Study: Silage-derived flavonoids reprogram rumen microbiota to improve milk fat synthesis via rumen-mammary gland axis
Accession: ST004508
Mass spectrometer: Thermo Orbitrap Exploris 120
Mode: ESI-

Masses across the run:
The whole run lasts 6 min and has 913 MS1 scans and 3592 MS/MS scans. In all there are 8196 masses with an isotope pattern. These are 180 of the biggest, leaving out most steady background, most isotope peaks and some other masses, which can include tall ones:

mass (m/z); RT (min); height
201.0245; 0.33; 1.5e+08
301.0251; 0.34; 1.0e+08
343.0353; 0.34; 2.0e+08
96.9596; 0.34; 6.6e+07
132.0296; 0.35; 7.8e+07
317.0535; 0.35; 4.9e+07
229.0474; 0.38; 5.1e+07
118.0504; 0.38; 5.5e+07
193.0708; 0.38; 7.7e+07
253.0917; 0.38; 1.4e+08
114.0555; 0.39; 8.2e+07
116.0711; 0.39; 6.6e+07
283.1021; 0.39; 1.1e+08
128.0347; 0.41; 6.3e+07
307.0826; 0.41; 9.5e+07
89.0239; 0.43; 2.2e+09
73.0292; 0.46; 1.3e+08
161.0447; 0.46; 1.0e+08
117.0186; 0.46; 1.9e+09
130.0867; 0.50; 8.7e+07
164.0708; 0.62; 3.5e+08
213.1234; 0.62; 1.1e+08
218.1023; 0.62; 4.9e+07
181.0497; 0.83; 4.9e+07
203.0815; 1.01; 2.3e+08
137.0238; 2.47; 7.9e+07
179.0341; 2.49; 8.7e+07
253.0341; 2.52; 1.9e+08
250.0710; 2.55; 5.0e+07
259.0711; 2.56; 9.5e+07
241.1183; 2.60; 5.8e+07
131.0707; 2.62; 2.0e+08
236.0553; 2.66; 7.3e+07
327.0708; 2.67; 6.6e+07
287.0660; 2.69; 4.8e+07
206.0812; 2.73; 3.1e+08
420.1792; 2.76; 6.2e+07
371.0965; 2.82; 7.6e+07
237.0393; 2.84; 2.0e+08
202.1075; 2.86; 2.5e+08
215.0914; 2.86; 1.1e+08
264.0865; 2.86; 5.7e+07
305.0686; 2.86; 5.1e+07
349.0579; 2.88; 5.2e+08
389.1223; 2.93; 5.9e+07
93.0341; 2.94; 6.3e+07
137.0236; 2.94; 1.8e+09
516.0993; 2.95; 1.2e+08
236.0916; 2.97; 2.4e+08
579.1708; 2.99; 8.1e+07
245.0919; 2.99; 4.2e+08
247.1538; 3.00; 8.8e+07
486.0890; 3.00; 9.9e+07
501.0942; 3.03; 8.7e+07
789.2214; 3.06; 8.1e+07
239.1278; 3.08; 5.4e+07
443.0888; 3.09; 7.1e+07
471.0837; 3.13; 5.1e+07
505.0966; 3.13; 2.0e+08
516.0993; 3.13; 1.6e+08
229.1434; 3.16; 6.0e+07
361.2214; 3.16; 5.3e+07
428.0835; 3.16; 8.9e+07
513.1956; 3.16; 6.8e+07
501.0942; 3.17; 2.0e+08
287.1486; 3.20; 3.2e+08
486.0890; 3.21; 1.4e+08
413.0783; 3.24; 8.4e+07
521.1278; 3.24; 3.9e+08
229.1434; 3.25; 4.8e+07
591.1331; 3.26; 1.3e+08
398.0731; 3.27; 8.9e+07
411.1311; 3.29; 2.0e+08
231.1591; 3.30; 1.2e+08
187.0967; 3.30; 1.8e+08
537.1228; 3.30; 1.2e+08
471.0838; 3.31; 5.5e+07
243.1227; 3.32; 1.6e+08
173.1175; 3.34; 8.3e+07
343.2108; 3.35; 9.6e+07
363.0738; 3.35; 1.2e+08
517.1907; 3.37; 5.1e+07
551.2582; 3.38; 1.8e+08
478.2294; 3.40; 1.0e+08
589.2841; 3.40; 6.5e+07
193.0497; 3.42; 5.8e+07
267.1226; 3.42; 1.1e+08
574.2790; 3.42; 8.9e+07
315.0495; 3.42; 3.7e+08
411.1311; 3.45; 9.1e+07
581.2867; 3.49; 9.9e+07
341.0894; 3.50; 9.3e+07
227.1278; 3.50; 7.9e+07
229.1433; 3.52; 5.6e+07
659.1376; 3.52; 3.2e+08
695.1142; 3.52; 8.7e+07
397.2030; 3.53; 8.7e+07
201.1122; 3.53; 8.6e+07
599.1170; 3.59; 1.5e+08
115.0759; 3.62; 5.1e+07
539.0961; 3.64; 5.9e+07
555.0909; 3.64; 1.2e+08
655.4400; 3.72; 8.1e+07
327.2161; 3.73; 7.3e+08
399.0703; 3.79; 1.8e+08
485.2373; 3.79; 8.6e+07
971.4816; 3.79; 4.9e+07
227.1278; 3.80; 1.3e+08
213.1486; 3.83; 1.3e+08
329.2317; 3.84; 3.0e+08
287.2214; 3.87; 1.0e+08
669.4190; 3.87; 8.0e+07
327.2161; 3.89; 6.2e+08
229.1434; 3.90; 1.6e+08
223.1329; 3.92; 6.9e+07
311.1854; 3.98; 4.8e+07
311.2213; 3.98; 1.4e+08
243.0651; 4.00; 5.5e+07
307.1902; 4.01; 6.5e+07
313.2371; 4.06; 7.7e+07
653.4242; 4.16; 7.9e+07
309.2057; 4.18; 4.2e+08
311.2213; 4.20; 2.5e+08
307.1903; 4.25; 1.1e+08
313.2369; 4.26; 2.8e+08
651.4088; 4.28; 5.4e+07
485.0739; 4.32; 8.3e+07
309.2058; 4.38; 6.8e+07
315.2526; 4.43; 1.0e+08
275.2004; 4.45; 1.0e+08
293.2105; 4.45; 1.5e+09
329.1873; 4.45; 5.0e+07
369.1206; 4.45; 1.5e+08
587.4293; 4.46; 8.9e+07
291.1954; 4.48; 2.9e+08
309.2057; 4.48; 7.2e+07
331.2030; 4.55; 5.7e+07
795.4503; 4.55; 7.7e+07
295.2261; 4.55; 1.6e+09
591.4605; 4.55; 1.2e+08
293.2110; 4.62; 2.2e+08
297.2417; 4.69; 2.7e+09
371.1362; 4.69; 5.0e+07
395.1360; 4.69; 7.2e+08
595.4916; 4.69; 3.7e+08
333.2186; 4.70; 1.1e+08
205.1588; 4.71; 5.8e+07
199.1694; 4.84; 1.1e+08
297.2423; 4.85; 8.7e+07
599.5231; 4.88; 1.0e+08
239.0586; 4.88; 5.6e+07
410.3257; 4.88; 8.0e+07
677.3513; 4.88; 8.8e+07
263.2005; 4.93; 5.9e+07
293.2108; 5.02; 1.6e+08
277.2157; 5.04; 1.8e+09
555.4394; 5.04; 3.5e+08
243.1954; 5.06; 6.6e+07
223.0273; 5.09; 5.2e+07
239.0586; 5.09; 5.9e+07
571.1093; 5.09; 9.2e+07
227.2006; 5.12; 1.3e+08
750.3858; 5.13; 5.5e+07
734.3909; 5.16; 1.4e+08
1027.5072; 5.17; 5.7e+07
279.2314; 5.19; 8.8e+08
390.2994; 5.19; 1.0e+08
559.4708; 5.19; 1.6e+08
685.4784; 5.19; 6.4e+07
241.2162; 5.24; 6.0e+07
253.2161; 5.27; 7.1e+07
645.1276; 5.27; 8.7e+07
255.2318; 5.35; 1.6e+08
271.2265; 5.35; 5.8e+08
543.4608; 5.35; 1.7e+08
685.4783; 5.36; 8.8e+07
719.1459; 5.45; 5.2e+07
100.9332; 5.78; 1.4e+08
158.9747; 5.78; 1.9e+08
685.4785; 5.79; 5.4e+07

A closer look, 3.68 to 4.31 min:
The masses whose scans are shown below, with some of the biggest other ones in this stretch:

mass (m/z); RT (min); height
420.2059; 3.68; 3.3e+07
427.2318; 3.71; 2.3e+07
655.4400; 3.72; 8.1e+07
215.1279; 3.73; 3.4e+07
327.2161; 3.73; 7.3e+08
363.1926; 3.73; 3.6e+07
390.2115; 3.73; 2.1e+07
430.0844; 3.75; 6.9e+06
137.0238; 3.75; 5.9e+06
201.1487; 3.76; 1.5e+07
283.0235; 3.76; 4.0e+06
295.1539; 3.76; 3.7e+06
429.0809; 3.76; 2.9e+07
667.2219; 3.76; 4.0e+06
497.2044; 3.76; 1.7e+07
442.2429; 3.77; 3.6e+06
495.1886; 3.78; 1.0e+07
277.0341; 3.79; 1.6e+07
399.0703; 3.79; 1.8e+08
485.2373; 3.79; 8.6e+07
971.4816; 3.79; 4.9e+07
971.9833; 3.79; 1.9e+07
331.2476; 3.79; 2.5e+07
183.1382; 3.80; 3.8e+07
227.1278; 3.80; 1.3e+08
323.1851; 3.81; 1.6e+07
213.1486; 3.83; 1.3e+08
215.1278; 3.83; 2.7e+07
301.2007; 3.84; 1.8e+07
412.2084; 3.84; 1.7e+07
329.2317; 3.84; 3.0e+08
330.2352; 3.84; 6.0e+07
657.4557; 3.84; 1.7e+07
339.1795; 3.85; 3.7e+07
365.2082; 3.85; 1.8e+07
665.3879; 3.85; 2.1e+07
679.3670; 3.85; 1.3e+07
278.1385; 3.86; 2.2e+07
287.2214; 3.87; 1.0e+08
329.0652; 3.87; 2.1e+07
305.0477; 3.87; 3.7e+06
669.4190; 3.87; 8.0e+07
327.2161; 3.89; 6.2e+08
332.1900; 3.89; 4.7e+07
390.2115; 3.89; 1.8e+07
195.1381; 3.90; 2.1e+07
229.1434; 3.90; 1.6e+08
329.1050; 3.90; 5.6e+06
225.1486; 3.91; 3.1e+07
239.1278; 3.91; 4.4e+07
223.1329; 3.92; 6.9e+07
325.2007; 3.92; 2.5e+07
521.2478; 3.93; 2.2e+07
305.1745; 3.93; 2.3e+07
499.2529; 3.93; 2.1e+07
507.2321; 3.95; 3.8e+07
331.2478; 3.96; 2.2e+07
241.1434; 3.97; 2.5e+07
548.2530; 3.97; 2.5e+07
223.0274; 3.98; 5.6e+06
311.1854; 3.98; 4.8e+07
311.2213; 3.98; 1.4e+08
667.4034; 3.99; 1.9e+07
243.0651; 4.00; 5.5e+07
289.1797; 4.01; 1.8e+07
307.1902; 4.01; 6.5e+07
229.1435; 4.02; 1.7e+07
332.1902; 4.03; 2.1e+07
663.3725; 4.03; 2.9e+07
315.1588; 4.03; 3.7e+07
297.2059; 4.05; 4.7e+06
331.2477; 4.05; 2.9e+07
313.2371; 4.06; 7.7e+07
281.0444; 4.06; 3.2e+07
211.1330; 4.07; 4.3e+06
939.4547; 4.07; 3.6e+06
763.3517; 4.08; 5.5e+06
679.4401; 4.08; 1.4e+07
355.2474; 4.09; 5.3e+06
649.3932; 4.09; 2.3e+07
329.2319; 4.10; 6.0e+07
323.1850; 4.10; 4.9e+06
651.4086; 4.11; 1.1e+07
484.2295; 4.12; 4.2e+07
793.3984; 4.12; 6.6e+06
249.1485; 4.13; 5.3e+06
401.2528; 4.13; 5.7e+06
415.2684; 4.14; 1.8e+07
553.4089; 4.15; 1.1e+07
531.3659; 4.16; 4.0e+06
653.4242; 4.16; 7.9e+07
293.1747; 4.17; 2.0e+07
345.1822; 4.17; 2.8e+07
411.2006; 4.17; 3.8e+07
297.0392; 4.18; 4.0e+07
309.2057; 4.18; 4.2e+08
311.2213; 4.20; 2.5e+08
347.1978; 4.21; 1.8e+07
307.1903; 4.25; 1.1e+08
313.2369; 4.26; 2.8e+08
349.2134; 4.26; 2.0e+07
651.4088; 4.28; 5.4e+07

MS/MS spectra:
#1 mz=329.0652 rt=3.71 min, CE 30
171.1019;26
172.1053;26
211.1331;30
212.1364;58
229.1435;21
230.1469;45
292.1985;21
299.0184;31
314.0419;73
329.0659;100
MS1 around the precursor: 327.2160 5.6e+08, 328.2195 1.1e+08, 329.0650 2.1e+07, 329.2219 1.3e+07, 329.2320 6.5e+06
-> Ion C17H13O7-, likely [M-H]- of C17H14O7; structure open. The spectrum may be mixed.

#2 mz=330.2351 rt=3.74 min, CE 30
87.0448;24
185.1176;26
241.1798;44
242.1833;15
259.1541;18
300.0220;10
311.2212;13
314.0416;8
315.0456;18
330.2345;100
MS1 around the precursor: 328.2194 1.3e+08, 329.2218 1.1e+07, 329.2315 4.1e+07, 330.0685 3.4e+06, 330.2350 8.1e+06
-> By mass alone: 87.0448 C4H7O2-. Formula: undetermined. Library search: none.

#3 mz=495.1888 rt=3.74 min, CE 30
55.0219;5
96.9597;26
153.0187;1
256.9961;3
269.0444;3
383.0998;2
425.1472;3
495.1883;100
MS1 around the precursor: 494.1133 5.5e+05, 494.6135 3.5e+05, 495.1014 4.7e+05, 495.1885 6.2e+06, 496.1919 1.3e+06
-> Best ion formula, uncertain: C21H35O11S-.
Annotated peaks: 96.9597: HO4S- | 256.9961: C6H9O9S- | 269.0444: C15H9O5- | 383.0998: C14H23O10S- | 425.1472: C17H29O10S- (loss of C4H6O) | 495.1883: C21H35O11S- (precursor)

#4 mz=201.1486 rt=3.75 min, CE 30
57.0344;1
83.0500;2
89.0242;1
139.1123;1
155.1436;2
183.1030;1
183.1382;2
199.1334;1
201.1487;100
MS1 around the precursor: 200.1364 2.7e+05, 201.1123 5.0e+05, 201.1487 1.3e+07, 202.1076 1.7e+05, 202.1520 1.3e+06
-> Ion formula C11H21O3-; adduct and structure open. Likely class: Fatty Acyls.
Annotated peaks: 57.0344: C3H5O- | 83.0500: C5H7O- | 89.0242: C3H5O3- | 139.1123: C9H15O- (loss of C2H6O2) | 155.1436: C10H19O- (loss of CH2O2) | 183.1382: C11H19O2- (loss of H2O) | 201.1487: C11H21O3- (precursor)

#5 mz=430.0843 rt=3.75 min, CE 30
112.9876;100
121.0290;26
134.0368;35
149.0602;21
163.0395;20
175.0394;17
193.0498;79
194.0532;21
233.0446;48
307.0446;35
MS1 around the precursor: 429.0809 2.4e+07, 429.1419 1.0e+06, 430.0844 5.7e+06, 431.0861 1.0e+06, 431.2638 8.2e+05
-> Ion C21H17O10-, likely [M-H]- of C21H18O10; structure open. Likely class: Cinnamic acids and derivatives. What was isolated is the M+1 isotope of that ion.

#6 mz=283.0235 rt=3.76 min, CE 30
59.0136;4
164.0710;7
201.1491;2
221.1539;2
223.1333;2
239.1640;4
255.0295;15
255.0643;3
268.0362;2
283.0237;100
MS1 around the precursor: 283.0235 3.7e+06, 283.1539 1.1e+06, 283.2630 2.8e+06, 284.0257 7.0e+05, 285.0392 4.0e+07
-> Ion C15H7O6-, likely [M-H]- of C15H8O6; structure open. The spectrum may be mixed.

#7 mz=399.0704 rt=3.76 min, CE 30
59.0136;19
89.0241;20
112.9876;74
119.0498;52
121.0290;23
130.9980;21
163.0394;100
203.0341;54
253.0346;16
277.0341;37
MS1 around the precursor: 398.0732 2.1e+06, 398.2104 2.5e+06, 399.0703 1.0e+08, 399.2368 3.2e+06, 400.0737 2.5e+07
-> Ion C20H15O9-, likely [M-H]- of C20H16O9; structure open.
Annotated peaks: 59.0136: C2H3O2- | 89.0241: C3H5O3- | 112.9876: C4HO4- | 119.0498: C8H7O- | 121.0290: C7H5O2- | 130.9980: C4H3O5- | 163.0394: C9H7O3- | 203.0341: C11H7O4- | 253.0346: C11H9O7- | 277.0341: C13H9O7-

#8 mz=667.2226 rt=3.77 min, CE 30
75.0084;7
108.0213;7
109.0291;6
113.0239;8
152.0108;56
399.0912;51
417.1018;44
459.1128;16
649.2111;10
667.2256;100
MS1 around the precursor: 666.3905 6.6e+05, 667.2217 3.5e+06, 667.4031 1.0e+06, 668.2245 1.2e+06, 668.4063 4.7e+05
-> Precursor loses H2O to 649.2111. By mass alone: 113.0239 C5H5O3-, 109.0291 C6H5O2-, 75.0084 C2H3O3-. Formula candidates: C32H35N4O12- 0.39. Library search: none.

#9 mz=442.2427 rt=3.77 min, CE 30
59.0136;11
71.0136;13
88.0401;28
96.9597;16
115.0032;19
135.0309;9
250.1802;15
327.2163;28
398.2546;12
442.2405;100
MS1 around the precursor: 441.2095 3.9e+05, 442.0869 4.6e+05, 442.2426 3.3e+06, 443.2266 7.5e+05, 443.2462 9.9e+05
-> Best ion formula, uncertain: C22H36NO8-.
Annotated peaks: 59.0136: C2H3O2- | 71.0136: C3H3O2- | 88.0401: C3H6NO2- | 115.0032: C4H3O4- | 250.1802: C15H24NO2- | 327.2163: C18H31O5- | 442.2405: C22H36NO8- (precursor)

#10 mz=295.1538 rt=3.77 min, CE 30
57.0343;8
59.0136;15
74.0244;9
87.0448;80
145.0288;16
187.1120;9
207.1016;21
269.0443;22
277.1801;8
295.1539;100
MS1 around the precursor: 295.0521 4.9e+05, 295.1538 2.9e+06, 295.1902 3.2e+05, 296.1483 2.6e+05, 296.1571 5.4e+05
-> Ion formula C16H23O5-; adduct and structure open.
Annotated peaks: 57.0343: C3H5O- | 59.0136: C2H3O2- | 87.0448: C4H7O2- | 145.0288: C9H5O2- | 187.1120: C13H15O- | 207.1016: C12H15O3- (loss of C4H8O2) | 295.1539: C16H23O5- (precursor)

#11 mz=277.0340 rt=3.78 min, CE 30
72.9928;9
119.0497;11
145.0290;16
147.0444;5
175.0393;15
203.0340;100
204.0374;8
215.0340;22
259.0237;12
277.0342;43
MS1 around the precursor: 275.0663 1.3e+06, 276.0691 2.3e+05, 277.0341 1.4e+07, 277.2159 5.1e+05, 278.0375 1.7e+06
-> Comes out with scan 7, which has this ion among its fragments, so it may be a piece formed before the scan. Going by this scan only: Ion formula C13H9O7-; adduct and structure open. May be an in-source fragment.
Annotated peaks: 72.9928: C2HO3- | 145.0290: C9H5O2- | 147.0444: C9H7O2- | 175.0393: C10H7O3- | 203.0340: C11H7O4- (loss of C2H2O3) | 215.0340: C12H7O4- (loss of CH2O3) | 259.0237: C13H7O6- (loss of H2O) | 277.0342: C13H9O7- (precursor)

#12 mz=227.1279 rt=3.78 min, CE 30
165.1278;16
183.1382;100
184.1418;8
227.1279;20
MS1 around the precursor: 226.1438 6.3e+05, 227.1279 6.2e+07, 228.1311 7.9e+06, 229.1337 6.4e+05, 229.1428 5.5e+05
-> Ion formula C12H19O4-; adduct and structure open. Likely class: Fatty Acyls.
Annotated peaks: 165.1278: C11H17O- (loss of CH2O3) | 183.1382: C11H19O2- (loss of CO2) | 227.1279: C12H19O4- (precursor)

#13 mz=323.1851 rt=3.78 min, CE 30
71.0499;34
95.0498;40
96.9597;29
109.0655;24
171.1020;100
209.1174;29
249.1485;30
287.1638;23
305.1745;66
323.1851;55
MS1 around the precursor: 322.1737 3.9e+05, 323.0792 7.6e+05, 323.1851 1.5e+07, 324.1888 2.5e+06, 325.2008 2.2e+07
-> Ion formula C18H27O5-; adduct and structure open. Likely class: Fatty Acyls.
Annotated peaks: 71.0499: C4H7O- | 95.0498: C6H7O- | 109.0655: C7H9O- | 171.1020: C9H15O3- | 209.1174: C12H17O3- | 249.1485: C15H21O3- (loss of C3H6O2) | 287.1638: C18H23O3- (loss of 2 H2O) | 305.1745: C18H25O4- (loss of H2O) | 323.1851: C18H27O5- (precursor)

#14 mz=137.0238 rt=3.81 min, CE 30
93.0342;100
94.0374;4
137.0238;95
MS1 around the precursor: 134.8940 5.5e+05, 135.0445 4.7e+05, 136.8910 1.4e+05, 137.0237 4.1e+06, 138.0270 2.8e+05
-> [M-H]- of C7H6O3; best candidate, uncertain: Salicylic acid, O=C(O)c1ccccc1O.
Annotated peaks: 93.0342: C6H5O- (loss of CO2) | 137.0238: C7H5O3- (precursor)
Candidates for C7H6O3 [M-H]-, with the chance of each: 0.52 Salicylic acid, O=C(O)c1ccccc1O | 0.18 4-Hydroxybenzoic acid, O=C(O)c1ccc(O)cc1 | 0.05 O=C(O)C1=CC(=CO)C=C1 | 0.25 something else

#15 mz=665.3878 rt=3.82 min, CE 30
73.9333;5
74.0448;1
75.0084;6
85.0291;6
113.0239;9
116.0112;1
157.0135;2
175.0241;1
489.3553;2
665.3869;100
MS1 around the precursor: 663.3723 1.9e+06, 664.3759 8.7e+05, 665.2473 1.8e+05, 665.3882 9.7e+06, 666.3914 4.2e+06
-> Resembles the [M-H]- spectrum of Olean-12-en-28-oic acid, 3-(beta-D-glucopyranuronosyloxy)-23-hydroxy-, (3beta,5xi,9xi,18xi)- (CC1(C)CCC2(C(=O)O)CCC3(C)C(=CCC4C5(C)CCC(OC6OC(C(=O)O)C(O)C(O)C6O)C(C)(CO)C5CCC43C)C2C1, m/z 647.3801); the precursor differs by +H2O. That gives C36H57O11-. Treat the relationship as a lead only.
Annotated peaks: 75.0084: C2H3O3- | 85.0291: C4H5O2- | 113.0239: C5H5O3- | 157.0135: C6H5O5- | 175.0241: C6H7O6- | 489.3553: C30H49O5- | 665.3869: C36H57O11- (precursor)

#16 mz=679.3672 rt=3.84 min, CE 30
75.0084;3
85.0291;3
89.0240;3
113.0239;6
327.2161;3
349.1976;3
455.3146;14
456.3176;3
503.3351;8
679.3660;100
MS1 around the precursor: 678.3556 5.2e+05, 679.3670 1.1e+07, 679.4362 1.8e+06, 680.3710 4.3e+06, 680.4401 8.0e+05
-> Ion C36H55O12-, likely [M-H]- of C36H56O12; structure open.
Annotated peaks: 75.0084: C2H3O3- | 85.0291: C4H5O2- | 89.0240: C3H5O3- | 113.0239: C5H5O3- | 327.2161: C18H31O5- | 455.3146: C29H43O4- | 503.3351: C30H47O6- | 679.3660: C36H55O12- (precursor)

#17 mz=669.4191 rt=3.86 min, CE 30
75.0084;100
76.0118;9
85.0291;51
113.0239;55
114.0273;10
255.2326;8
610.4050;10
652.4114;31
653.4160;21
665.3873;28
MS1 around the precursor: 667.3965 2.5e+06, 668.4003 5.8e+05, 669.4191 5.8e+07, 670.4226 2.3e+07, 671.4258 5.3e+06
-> Ion C36H61O11-, likely [M-H]- of C36H62O11; structure open.
Annotated peaks: 75.0084: C2H3O3- | 85.0291: C4H5O2- | 113.0239: C5H5O3- | 255.2326: C16H31O2-

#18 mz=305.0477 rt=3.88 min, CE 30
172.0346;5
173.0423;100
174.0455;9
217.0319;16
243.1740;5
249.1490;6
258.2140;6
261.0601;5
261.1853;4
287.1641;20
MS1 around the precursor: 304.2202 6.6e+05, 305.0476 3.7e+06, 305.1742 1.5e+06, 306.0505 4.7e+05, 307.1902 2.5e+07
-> Best ion formula, uncertain: C15H13O5S-.
Annotated peaks: 173.0423: C11H9S- | 217.0319: C12H9O2S- (loss of C3H4O3)

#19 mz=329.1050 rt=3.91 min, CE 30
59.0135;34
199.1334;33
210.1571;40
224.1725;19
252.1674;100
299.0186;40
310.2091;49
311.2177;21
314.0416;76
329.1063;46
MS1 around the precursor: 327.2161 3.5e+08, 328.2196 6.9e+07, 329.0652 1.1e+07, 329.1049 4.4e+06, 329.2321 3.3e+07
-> By mass alone: 59.0135 C2H3O2-. Formula: undetermined. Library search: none. The spectrum may be mixed.

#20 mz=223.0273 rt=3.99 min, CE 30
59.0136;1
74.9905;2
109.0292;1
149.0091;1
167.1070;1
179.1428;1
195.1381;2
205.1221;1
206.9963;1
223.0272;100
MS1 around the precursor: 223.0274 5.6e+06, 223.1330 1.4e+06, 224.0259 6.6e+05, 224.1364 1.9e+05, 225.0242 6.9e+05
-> By mass alone: 109.0292 C6H5O2-, 59.0136 C2H3O2-. Formula: undetermined. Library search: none.

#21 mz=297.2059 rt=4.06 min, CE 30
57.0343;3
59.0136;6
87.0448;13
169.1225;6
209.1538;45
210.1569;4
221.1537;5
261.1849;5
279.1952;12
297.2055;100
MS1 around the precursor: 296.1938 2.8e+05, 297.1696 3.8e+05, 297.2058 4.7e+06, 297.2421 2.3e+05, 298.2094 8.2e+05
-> Ion formula C17H29O4-; adduct and structure open.
Annotated peaks: 57.0343: C3H5O- | 59.0136: C2H3O2- | 87.0448: C4H7O2- | 169.1225: C10H17O2- | 209.1538: C13H21O2- (loss of C4H8O2) | 221.1537: C14H21O2- (loss of C3H8O2) | 261.1849: C17H25O2- (loss of 2 H2O) | 279.1952: C17H27O3- (loss of H2O) | 297.2055: C17H29O4- (precursor)

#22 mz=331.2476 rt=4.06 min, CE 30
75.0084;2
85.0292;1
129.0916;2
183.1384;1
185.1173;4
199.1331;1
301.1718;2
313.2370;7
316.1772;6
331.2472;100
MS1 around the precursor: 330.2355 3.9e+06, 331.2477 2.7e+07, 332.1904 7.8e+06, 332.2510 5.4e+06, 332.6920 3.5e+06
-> Ion C18H35O5-, likely [M-H]- of C18H36O5; structure open. Likely class: Fatty Acyls.
Annotated peaks: 75.0084: C2H3O3- | 85.0292: C4H5O2- | 129.0916: C7H13O2- | 183.1384: C11H19O2- | 185.1173: C10H17O3- | 199.1331: C11H19O3- | 313.2370: C18H33O4- (loss of H2O) | 331.2472: C18H35O5- (precursor)

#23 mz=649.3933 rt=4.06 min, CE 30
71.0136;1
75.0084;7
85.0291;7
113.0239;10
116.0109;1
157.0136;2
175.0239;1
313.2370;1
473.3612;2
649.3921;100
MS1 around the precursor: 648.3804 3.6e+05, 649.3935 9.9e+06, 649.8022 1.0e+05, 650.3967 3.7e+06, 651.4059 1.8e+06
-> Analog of Olean-12-en-28-oic acid, 3-(beta-D-glucopyranuronosyloxy)-23-hydroxy-, (3beta,5xi,9xi,18xi)- (CC1(C)CCC2(C(=O)O)CCC3(C)C(=CCC4C5(C)CCC(OC6OC(C(=O)O)C(O)C(O)C6O)C(C)(CO)C5CCC43C)C2C1); mass difference +2.0157, +H2. So [M-H]- of C36H58O10. The formula is firmer than the structure.
Annotated peaks: 71.0136: C3H3O2- | 75.0084: C2H3O3- | 85.0291: C4H5O2- | 113.0239: C5H5O3- | 157.0136: C6H5O5- | 175.0239: C6H7O6- | 473.3612: C30H49O4- | 649.3921: C36H57O10- (precursor)

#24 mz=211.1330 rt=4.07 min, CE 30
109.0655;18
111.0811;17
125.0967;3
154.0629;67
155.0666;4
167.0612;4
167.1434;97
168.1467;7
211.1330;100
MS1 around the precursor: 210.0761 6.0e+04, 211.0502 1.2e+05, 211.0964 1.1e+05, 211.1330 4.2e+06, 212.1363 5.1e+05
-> Ion formula C12H19O3-; adduct and structure open.
Annotated peaks: 109.0655: C7H9O- | 111.0811: C7H11O- | 154.0629: C8H10O3-• | 167.1434: C11H19O- (loss of CO2) | 211.1330: C12H19O3- (precursor)

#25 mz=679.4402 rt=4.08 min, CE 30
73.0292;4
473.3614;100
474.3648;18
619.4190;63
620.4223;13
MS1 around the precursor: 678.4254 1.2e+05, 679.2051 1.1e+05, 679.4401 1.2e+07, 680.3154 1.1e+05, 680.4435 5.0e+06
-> Ion C38H63O10-, likely [M+CH3COO]- of C36H60O8; structure open.
Annotated peaks: 473.3614: C30H49O4- | 619.4190: C36H59O8- (loss of C2H4O2)
Candidates for C36H60O8 [M+CH3COO]-, with the chance of each: 0.12 CC1OC(OC2CC(C)(CO)CC3C4=CCC5C6(C)CCC(O)C(C)(CO)C6CCC5(C)C4(C)CCC23C)C(O)C(O)C1O | 0.88 something else

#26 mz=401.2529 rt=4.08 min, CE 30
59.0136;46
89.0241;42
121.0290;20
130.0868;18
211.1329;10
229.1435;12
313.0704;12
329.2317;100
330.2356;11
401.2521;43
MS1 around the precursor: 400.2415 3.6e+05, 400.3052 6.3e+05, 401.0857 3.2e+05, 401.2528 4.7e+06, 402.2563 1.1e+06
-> Best ion formula, uncertain: C21H37O7-.
Annotated peaks: 59.0136: C2H3O2- | 89.0241: C3H5O3- | 121.0290: C7H5O2- | 211.1329: C12H19O3- | 229.1435: C12H21O4- | 329.2317: C18H33O5- (loss of C3H4O2) | 401.2521: C21H37O7- (precursor)

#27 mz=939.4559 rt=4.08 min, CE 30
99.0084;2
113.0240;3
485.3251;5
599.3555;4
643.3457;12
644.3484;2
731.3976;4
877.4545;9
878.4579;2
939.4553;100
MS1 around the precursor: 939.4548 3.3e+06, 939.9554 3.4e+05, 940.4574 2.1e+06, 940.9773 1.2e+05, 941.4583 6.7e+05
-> [M-H]- of C47H72O19; a weak lead is Melilotussaponin O2, CC1OC(OC2C(OC3C(OC4CCC5(C)C(CCC6(C)C5CC=C5C7CC(C)(C(=O)O)CC(=O)C7(C)CCC56C)C4(C)CO)OC(C(=O)O)C(O)C3O)OCC(O)C2O)C(O)C(O)C1O or something close to it.
Annotated peaks: 99.0084: C4H3O3- | 113.0240: C5H5O3- | 485.3251: C30H45O5- | 599.3555: C35H51O8- | 643.3457: C36H51O10- | 731.3976: C40H59O12- | 877.4545: C46H69O16- (loss of CH2O3) | 939.4553: C47H71O19- (precursor)
Candidates for C47H72O19 [M-H]-, with the chance of each: 0.31 Melilotussaponin O2, CC1OC(OC2C(OC3C(OC4CCC5(C)C(CCC6(C)C5CC=C5C7CC(C)(C(=O)O)CC(=O)C7(C)CCC56C)C4(C)CO)OC(C(=O)O)C(O)C3O)OCC(O)C2O)C(O)C(O)C1O | 0.17 CC1OC(OC2C(OC3C(OC4CCC5(C)C(CCC6(C)C5C(=O)C=C5C7CC(C)(C(=O)O)C(O)CC7(C)CCC56C)C4(C)C)OC(C(=O)O)C(O)C3O)OCC(O)C2O)C(O)C(O)C1O | 0.52 something else

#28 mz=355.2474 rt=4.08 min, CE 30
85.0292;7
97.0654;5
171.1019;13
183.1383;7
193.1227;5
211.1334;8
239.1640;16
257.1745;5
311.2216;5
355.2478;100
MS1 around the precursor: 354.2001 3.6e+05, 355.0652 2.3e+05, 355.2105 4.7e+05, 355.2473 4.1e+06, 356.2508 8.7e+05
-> Ion C20H35O5-, likely [M-H]- of C20H36O5; structure open.
Annotated peaks: 85.0292: C4H5O2- | 97.0654: C6H9O- | 171.1019: C9H15O3- | 183.1383: C11H19O2- | 193.1227: C12H17O2- | 211.1334: C12H19O3- | 239.1640: C14H23O3- | 257.1745: C14H25O4- (loss of C6H10O) | 311.2216: C18H31O4- (loss of C2H4O) | 355.2478: C20H35O5- (precursor)

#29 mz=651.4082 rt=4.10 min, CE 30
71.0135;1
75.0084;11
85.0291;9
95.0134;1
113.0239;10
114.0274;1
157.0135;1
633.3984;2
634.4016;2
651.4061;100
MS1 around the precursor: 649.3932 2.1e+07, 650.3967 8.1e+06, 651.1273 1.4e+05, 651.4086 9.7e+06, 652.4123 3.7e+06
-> Ion C36H59O10-, likely [M-H]- of C36H60O10; structure open.
Annotated peaks: 71.0135: C3H3O2- | 75.0084: C2H3O3- | 85.0291: C4H5O2- | 95.0134: C5H3O2- | 113.0239: C5H5O3- | 157.0135: C6H5O5- | 633.3984: C36H57O9- (loss of H2O) | 651.4061: C36H59O10- (precursor)

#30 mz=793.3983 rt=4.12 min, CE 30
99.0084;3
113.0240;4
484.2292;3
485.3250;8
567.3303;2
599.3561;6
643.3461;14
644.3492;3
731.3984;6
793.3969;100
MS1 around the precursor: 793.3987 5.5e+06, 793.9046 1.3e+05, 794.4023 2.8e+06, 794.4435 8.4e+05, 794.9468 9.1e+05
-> Ion C41H61O15-, likely [M-H]- of C41H62O15; structure open.
Annotated peaks: 99.0084: C4H3O3- | 113.0240: C5H5O3- | 484.2292: C24H36O10-• | 485.3250: C30H45O5- | 567.3303: C34H47O7- | 599.3561: C35H51O8- | 643.3461: C36H51O10- | 731.3984: C40H59O12- (loss of CH2O3) | 793.3969: C41H61O15- (precursor)

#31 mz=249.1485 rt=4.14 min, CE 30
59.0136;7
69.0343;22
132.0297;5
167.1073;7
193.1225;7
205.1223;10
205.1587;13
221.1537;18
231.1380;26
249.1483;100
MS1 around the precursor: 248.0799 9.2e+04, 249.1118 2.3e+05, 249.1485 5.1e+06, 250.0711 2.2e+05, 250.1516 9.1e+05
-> Ion formula C15H21O3-; adduct and structure open. Likely class: Fatty Acyls.
Annotated peaks: 59.0136: C2H3O2- | 69.0343: C4H5O- | 167.1073: C10H15O2- (loss of C5H6O) | 193.1225: C12H17O2- (loss of C3H4O) | 205.1223: C13H17O2- (loss of C2H4O) | 205.1587: C14H21O- (loss of CO2) | 221.1537: C14H21O2- (loss of CO) | 231.1380: C15H19O2- (loss of H2O) | 249.1483: C15H21O3- (precursor)

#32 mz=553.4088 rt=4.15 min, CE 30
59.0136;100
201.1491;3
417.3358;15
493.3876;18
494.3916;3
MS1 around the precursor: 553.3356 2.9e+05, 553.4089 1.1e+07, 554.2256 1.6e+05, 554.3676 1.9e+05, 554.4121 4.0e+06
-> Best ion formula, uncertain: C32H57O7-.
Annotated peaks: 59.0136: C2H3O2- | 417.3358: C27H45O3- | 493.3876: C30H53O5- (loss of C2H4O2)

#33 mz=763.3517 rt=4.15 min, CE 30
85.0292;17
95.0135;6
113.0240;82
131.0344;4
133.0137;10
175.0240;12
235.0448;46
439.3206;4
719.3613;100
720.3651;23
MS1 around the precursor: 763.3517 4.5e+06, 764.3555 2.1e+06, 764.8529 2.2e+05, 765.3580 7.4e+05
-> Ion C39H55O15-, likely [M-H]- of C39H56O15; structure open.
Annotated peaks: 85.0292: C4H5O2- | 95.0135: C5H3O2- | 113.0240: C5H5O3- | 131.0344: C5H7O4- | 133.0137: C4H5O5- | 175.0240: C6H7O6- | 235.0448: C8H11O8- | 719.3613: C38H55O13- (loss of CO2)

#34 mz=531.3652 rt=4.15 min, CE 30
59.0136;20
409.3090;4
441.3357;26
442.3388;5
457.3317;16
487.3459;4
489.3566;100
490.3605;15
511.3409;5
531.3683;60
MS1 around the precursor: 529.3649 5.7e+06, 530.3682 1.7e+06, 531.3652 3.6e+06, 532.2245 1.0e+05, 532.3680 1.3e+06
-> Ion formula C32H51O6-; adduct and structure open.
Annotated peaks: 59.0136: C2H3O2- | 409.3090: C28H41O2- | 441.3357: C29H45O3- (loss of C3H6O3) | 457.3317: C29H45O4- (loss of C3H6O2) | 489.3566: C30H49O5- (loss of C2H2O) | 531.3683: C32H51O6- (precursor)

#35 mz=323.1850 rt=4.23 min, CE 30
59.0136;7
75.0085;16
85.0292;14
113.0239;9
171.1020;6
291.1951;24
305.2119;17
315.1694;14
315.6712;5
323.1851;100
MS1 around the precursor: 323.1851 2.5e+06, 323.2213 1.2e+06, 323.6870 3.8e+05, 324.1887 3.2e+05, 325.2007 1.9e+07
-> Ion formula C18H27O5-; adduct and structure open. A better scan would help confirm this.
Annotated peaks: 59.0136: C2H3O2- | 75.0085: C2H3O3- | 85.0292: C4H5O2- | 113.0239: C5H5O3- | 171.1020: C9H15O3- | 323.1851: C18H27O5- (precursor)

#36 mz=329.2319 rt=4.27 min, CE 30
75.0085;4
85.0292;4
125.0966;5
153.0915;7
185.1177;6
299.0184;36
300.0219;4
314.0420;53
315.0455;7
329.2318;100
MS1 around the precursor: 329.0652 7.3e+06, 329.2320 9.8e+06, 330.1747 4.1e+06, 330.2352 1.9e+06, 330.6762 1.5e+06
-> Ion C18H33O5-, likely [M-H]- of C18H34O5; structure open.

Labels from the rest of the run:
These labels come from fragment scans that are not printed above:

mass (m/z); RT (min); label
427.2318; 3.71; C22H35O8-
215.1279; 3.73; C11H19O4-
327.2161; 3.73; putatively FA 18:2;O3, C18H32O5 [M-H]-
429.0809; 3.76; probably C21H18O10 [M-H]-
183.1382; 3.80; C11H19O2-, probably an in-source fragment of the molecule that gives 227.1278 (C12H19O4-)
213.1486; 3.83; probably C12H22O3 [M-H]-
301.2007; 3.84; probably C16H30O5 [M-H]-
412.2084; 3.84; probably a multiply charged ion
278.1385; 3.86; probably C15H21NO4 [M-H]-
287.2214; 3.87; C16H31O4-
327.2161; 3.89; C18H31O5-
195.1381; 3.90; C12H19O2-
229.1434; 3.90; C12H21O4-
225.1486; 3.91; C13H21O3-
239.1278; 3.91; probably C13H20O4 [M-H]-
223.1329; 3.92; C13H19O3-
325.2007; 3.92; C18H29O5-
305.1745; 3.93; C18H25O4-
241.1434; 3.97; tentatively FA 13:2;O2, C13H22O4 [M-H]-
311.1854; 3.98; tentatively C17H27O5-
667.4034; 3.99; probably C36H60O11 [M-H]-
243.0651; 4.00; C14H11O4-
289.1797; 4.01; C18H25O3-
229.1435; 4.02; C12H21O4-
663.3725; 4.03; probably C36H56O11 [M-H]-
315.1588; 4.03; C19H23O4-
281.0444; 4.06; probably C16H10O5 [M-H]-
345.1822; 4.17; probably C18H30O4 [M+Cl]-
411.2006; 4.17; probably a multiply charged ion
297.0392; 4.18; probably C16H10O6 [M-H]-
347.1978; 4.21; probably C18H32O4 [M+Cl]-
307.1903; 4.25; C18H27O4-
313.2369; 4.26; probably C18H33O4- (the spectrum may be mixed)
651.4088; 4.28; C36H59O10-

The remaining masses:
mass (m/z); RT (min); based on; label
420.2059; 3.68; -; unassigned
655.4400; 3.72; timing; probably [2M-H]- of the molecule that gives 327.2161 (putatively FA 18:2;O3)
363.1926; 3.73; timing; probably [M+Cl]- of the molecule that gives 327.2161 (putatively FA 18:2;O3)
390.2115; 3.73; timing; probably [M+NO3]- of the molecule that gives 327.2161 (putatively FA 18:2;O3)
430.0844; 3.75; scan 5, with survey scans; probably an isotope peak of 429.0809
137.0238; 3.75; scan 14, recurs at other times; tentatively Salicylic acid, C7H6O3 [M-H]- (perhaps background, or a peak's tail)
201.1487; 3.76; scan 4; C11H21O3-
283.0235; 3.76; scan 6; probably C15H8O6 [M-H]- (the spectrum may be mixed)
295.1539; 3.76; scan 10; C16H23O5-
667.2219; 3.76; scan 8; unassigned
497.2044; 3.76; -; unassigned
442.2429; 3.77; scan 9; tentatively C22H36NO8-
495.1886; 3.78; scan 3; tentatively C21H35O11S-
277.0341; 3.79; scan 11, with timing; C13H9O7-, probably an in-source fragment of the molecule that gives 399.0703 (C20H16O9)
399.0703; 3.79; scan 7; probably C20H16O9 [M-H]-
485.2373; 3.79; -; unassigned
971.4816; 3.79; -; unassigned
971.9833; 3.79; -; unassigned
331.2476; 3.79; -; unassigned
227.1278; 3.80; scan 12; C12H19O4-
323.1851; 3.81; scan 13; C18H27O5-
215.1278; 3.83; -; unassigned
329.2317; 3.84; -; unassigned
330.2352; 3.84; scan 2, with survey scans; probably an isotope peak of 329.2317
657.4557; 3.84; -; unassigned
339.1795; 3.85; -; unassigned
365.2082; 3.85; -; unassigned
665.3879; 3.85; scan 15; C36H57O11-
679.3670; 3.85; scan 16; probably C36H56O12 [M-H]-
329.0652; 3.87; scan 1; probably C17H14O7 [M-H]- (the spectrum may be mixed)
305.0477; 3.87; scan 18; tentatively C15H13O5S-
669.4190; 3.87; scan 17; probably C36H62O11 [M-H]-
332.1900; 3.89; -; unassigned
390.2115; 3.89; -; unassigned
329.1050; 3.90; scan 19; unassigned
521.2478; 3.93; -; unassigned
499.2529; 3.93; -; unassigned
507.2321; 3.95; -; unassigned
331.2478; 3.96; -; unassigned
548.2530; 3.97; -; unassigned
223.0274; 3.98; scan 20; unassigned
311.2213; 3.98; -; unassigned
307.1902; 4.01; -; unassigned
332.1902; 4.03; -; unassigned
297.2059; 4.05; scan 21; C17H29O4-
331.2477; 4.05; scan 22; probably C18H36O5 [M-H]-
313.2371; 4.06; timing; probably [M-H-H2O]- of the molecule that gives 331.2477 (C18H36O5)
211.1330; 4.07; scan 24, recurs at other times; C12H19O3- (perhaps background, or a peak's tail)
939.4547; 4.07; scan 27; tentatively Melilotussaponin O2 or an isomer, C47H72O19 [M-H]-
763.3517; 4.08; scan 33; probably C39H56O15 [M-H]-
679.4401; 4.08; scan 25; probably C36H60O8 [M+CH3COO]-
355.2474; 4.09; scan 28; probably C20H36O5 [M-H]-
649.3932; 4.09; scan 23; probably C36H58O10 [M-H]-
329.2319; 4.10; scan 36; probably C18H34O5 [M-H]-
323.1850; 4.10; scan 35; probably C18H27O5-
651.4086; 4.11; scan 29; probably C36H60O10 [M-H]-
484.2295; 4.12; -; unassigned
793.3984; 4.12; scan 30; probably C41H62O15 [M-H]-
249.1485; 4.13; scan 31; C15H21O3-
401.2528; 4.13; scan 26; tentatively C21H37O7-
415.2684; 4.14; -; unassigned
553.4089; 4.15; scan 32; tentatively C32H57O7-
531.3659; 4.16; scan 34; C32H51O6-
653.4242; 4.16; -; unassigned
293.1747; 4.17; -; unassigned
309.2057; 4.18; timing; probably [M-H]- of the molecule that gives 345.1822 (C18H30O4)
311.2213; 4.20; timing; probably [M-H]- of the molecule that gives 347.1978 (C18H32O4)
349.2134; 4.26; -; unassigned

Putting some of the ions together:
- At 3.73 min, 4 masses probably come from one molecule, putatively FA 18:2;O3 (C18H32O5): 327.2161 [M-H]-, 363.1926 [M+Cl]-, 390.2115 [M+NO3]- and 655.4400 [2M-H]-.
- At 3.79 min, 2 masses probably come from one molecule, C20H16O9: 399.0703 [M-H]- and 277.0341 fragment.
- At 4.05 min, 2 masses probably come from one molecule, C18H36O5: 331.2477 [M-H]- and 313.2371 [M-H-H2O]-.
- At 4.17 min, 2 masses probably come from one molecule, C18H30O4: 345.1822 [M+Cl]- and 309.2057 [M-H]-.
- At 4.21 min, 2 masses probably come from one molecule, C18H32O4: 347.1978 [M+Cl]- and 311.2213 [M-H]-.